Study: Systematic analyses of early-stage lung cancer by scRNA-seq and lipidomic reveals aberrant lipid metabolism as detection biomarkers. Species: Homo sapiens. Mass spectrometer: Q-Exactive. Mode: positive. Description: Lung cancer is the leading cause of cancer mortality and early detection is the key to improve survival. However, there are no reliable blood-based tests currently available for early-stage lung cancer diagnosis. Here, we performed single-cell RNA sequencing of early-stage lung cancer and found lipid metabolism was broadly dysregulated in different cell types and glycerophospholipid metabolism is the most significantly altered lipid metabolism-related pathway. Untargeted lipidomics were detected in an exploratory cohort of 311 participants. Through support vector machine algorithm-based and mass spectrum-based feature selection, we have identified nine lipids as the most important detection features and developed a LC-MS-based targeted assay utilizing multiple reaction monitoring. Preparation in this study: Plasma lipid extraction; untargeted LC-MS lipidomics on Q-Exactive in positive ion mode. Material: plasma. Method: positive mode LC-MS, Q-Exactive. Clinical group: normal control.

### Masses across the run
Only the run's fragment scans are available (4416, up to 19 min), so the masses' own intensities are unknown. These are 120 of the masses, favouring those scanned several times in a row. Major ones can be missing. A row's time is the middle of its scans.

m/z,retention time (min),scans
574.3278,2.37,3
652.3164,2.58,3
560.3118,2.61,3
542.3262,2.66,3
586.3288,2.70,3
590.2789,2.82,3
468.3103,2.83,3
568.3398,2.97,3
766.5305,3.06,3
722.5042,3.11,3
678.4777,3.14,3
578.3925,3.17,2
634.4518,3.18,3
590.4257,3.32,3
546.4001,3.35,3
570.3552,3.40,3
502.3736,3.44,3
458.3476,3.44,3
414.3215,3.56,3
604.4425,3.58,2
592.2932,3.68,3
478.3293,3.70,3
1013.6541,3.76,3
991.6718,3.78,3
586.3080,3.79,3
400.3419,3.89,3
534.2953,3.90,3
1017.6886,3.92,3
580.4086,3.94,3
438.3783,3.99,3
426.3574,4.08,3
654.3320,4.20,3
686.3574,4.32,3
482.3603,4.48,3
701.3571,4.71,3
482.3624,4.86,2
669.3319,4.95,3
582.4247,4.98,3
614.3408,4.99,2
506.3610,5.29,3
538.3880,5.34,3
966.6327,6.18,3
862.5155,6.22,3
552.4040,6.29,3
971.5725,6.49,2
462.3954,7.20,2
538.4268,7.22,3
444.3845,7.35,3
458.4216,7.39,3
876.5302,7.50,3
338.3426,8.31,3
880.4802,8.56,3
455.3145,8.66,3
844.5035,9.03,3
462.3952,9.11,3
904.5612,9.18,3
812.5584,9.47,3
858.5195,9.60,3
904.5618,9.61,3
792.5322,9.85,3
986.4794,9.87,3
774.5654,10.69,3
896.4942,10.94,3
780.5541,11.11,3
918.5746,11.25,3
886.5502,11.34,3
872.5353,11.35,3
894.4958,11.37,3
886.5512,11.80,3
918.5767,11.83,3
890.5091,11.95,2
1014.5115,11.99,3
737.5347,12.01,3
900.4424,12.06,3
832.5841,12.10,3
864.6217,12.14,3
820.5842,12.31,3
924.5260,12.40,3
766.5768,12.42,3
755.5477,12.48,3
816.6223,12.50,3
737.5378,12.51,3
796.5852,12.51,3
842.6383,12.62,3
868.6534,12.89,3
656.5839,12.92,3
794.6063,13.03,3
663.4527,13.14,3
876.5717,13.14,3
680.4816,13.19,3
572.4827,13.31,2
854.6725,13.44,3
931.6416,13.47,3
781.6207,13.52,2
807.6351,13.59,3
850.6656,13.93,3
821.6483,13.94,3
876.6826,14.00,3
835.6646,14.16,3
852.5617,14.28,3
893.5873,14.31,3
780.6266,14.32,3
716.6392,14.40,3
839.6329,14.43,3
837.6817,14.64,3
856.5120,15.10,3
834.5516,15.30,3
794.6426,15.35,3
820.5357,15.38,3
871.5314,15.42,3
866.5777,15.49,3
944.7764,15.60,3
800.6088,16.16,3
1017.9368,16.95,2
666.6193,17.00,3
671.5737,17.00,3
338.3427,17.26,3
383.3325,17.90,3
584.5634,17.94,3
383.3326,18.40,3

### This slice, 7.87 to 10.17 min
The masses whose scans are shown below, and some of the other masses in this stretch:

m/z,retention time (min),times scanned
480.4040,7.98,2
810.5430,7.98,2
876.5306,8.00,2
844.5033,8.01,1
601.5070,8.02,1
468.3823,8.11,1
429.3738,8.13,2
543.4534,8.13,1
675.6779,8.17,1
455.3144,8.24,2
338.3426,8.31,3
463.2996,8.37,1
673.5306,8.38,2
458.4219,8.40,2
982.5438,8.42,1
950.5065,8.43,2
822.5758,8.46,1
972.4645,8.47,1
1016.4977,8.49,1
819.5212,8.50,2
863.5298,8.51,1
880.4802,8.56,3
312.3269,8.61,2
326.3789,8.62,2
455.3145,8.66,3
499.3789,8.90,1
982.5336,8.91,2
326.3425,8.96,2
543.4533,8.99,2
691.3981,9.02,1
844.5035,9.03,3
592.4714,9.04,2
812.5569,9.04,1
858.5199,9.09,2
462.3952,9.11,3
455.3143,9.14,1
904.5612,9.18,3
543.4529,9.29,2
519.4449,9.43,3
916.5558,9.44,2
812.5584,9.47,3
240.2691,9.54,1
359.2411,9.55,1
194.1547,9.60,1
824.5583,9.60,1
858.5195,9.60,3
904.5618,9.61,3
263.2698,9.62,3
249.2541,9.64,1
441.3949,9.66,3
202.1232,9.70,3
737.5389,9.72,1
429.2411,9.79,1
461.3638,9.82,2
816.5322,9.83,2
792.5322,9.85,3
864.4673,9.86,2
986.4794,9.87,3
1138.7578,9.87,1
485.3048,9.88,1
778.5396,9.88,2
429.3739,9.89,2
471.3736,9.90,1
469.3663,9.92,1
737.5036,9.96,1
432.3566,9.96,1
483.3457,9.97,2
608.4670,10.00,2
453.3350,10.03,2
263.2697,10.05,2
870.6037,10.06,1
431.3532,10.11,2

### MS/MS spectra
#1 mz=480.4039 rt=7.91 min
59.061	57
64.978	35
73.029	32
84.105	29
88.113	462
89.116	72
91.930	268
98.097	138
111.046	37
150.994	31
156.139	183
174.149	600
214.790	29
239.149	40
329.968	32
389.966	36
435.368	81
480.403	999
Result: Ion formula C27H55NNaO4+; adduct and structure open. This ion alone may not settle the call.

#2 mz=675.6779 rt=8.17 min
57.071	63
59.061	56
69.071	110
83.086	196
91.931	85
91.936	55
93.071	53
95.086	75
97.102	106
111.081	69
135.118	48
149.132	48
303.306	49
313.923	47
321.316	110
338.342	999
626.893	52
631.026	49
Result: Ion formula C44H87N2O2+; adduct and structure open.

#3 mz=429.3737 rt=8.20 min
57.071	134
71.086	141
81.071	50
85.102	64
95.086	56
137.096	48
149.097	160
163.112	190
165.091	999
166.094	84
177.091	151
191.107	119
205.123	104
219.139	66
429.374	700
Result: Ion formula C29H49O2+; adduct and structure open.
Possible structures for C29H48O2 [M+H]+ (probability):
- Cc1c(C)c2c(c(C)c1O)CCC(C)(C=CCC(C)CCCC(C)CCCC(C)C)O2: 26%
- something else: 74%

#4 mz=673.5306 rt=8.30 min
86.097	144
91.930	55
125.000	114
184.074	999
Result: Lipid: SM 32:2;O2 (C37H73N2O6P, [M+H]+). Only the total of carbons and double bonds is known.

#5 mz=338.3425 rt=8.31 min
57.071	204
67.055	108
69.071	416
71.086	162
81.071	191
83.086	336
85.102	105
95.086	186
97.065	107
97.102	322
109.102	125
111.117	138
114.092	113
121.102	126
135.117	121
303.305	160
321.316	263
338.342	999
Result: Lipid FA 22:1 amide (C22H43NO, [M+H]+), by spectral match.

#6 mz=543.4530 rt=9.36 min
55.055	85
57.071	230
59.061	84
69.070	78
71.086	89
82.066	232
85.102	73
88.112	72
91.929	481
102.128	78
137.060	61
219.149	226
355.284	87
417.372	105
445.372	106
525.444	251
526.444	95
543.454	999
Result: Precursor loses H2O to 525.444. Small ions: 82.066 C5H8N+, 71.086 C5H11+, 59.061 C2H7N2+, 57.071 C4H9+, 55.055 C4H7+. No confident formula. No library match.

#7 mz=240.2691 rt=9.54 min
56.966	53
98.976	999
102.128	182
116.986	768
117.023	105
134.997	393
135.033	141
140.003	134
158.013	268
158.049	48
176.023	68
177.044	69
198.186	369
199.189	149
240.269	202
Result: Ion formula C16H34N+; adduct and structure open. This scan alone may not settle the call. Much of the strong signal is not assigned to this ion.

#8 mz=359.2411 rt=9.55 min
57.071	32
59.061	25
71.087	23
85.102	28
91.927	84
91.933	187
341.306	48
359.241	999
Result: Ion formula C17H36NaO6+; adduct and structure open. This ion alone may not settle the call.

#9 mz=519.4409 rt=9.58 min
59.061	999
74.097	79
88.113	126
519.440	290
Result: Best ion formula, uncertain: C28H59N2O6+. This ion alone may not settle the call.

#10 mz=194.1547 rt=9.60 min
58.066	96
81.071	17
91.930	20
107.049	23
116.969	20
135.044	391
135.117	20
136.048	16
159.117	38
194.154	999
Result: Ion C12H20NO+, likely [M+H]+ of C12H19NO; structure open.

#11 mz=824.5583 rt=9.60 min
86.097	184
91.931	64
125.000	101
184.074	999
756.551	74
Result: Tentatively the lipid PC 36:2 (C44H84NO8P, [M+K]+). This ion alone may not settle the call.

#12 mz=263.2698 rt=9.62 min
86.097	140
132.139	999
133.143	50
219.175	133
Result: Best ion formula, uncertain: C14H35N2O2+.

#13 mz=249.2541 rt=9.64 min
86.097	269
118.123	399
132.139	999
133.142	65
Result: Small ions: 132.139 C7H18NO+, 118.123 C6H16NO+. No confident formula. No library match.

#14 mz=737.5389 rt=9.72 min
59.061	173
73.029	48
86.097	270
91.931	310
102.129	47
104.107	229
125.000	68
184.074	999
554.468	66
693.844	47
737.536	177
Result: Small ions: 104.107 C5H14NO+, 86.097 C5H12N+, 59.061 C2H7N2+. No confident formula. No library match.

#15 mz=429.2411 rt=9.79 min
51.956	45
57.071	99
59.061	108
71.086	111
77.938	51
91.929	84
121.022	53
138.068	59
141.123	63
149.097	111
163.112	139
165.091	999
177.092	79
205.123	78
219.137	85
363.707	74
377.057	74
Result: Best ion formula, uncertain: C24H38KO4+. This scan alone may not settle the call.
Possible structures for C24H38O4 [M+K]+ (probability):
- 9'-Carboxy-alpha-chromanol, Cc1c(C)c2c(c(C)c1O)CCC(C)(CCCC(C)CCCC(C)C(=O)O)O2: 28%
- something else: 72%

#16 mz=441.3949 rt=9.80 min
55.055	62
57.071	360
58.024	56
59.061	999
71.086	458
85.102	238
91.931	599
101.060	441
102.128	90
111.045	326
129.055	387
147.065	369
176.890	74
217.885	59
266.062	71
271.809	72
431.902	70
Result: Ion C27H53O4+, likely [M+H]+ of C27H52O4; structure open.
Possible structures for C27H52O4 [M+H]+ (probability):
- CCCCCCCCCCCCCOC(=O)CCCCC(=O)OCCCCCCCC (in silico): 14%
- something else: 86%

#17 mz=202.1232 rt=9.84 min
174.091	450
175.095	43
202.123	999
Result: Precursor loses C2H4 to 174.091. Tentatively 6-ethoxy-2,4-dimethylquinoline, CCOc1ccc2nc(C)cc(C)c2c1 (C13H15NO, [M+H]+).
Possible structures for C13H15NO [M+H]+ (probability):
- 6-ethoxy-2,4-dimethylquinoline, CCOc1ccc2nc(C)cc(C)c2c1: 67%
- something else: 33%

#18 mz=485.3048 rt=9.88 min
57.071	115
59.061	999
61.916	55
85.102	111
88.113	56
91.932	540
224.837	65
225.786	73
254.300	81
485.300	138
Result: Small ions: 88.113 C5H14N+, 85.102 C6H13+, 59.061 C2H7N2+, 57.071 C4H9+. No confident formula. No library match.

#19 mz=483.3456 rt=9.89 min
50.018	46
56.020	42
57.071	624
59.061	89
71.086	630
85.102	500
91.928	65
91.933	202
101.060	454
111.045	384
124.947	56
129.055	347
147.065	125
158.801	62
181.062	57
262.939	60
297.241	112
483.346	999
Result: Tentatively 2-O-(8-methylnonyl) 1-O-undecyl benzene-1,2-dicarboxylate, CCCCCCCCCCCOC(=O)c1ccccc1C(=O)OCCCCCCCC(C)C or a related isomer (C29H48O4, [M+Na]+). This ion alone may not settle the call.

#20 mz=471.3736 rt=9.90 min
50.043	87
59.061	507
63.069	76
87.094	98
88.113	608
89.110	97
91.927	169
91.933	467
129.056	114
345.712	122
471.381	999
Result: Small ions: 88.113 C5H14N+, 59.061 C2H7N2+. No confident formula. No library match.

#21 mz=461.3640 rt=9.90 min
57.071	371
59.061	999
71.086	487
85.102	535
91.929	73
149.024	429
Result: Ion formula C29H49O4+; adduct and structure open. This scan alone may not settle the call.

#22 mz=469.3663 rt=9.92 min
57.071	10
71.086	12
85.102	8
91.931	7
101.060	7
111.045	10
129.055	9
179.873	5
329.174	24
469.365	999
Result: Small ions: 85.102 C6H13+, 71.086 C5H11+, 57.071 C4H9+. No confident formula. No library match.

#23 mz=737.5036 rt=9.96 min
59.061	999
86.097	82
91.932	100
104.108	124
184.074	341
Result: Small ions: 104.108 C5H14NO+, 86.097 C5H12N+, 59.061 C2H7N2+. No confident formula. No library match.

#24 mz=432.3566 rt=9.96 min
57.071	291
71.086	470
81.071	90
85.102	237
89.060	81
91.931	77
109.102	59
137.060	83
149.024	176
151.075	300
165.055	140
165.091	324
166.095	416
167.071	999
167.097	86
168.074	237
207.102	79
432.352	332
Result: Small ions: 89.060 C4H9O2+, 85.102 C6H13+, 81.071 C6H9+, 71.086 C5H11+, 57.071 C4H9+. No confident formula. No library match.

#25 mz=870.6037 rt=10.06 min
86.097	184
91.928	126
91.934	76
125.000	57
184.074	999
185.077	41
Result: Best ion formula, uncertain: C51H85NO8P+. This scan alone may not settle the call.

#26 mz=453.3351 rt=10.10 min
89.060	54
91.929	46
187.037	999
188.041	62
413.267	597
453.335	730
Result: Best ion formula, uncertain: C28H46NaO3+. This ion alone may not settle the call.

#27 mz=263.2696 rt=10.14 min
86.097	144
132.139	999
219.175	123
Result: Best ion formula, uncertain: C14H35N2O2+.

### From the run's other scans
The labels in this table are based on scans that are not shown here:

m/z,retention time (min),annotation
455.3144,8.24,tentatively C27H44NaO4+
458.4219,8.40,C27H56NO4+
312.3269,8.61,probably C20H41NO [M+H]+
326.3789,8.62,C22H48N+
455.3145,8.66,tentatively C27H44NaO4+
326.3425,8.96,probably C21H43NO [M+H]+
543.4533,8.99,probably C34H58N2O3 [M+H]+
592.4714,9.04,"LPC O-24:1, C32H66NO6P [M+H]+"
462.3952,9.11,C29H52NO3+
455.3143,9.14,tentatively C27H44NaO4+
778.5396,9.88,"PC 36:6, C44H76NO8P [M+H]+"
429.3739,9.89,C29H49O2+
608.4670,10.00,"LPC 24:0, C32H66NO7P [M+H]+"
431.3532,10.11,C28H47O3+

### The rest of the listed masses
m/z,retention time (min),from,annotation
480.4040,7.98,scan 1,probably C27H55NNaO4+
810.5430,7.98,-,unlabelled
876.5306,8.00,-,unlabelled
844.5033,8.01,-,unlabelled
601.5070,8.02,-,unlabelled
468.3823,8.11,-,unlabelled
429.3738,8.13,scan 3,C29H49O2+
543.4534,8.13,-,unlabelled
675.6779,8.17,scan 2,C44H87N2O2+
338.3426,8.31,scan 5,"putatively FA 22:1 amide, C22H43NO [M+H]+, usually a lab contaminant"
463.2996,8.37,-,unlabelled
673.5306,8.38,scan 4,"SM 32:2;O2, C37H73N2O6P [M+H]+"
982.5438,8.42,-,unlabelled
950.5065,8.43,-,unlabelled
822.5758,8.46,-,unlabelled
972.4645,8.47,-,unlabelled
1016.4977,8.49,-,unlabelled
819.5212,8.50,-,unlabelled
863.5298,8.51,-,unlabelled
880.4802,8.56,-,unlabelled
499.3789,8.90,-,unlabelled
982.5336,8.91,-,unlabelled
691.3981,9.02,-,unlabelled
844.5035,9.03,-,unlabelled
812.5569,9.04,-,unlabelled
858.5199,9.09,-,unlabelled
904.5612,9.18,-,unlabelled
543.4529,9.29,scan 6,unlabelled
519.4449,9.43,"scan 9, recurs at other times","tentatively C28H59N2O6+ (perhaps background, or a peak's tail)"
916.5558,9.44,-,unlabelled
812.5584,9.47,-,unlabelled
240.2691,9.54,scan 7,probably C16H34N+ (the spectrum may be mixed)
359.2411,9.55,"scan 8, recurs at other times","probably C17H36NaO6+ (perhaps background, or a peak's tail)"
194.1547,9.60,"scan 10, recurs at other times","probably C12H19NO [M+H]+ (perhaps background, or a peak's tail)"
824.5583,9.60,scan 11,"tentatively PC 36:2, C44H84NO8P [M+K]+"
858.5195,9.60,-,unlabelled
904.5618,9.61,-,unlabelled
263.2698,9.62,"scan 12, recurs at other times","tentatively C14H35N2O2+ (perhaps background, or a peak's tail)"
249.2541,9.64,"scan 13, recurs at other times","unlabelled (perhaps background, or a peak's tail)"
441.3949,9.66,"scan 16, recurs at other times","probably C27H52O4 [M+H]+ (perhaps background, or a peak's tail)"
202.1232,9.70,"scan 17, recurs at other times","tentatively 6-ethoxy-2,4-dimethylquinoline, C13H15NO [M+H]+ (perhaps background, or a peak's tail)"
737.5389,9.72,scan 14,unlabelled
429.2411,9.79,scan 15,tentatively C24H38KO4+
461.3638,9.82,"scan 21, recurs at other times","probably C29H49O4+ (perhaps background, or a peak's tail)"
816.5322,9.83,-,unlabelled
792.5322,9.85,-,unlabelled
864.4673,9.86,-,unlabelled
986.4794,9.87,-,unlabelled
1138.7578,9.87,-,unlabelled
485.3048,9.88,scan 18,unlabelled
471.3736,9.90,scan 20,unlabelled
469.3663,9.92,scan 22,unlabelled
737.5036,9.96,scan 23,unlabelled
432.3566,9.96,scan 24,unlabelled
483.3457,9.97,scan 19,"tentatively 2-O-(8-methylnonyl) 1-O-undecyl benzene-1,2-dicarboxylate or an isomer, C29H48O4 [M+Na]+, usually a lab contaminant"
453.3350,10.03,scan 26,tentatively C28H46NaO3+
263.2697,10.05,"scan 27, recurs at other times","tentatively C14H35N2O2+ (perhaps background, or a peak's tail)"
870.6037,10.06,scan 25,tentatively C51H85NO8P+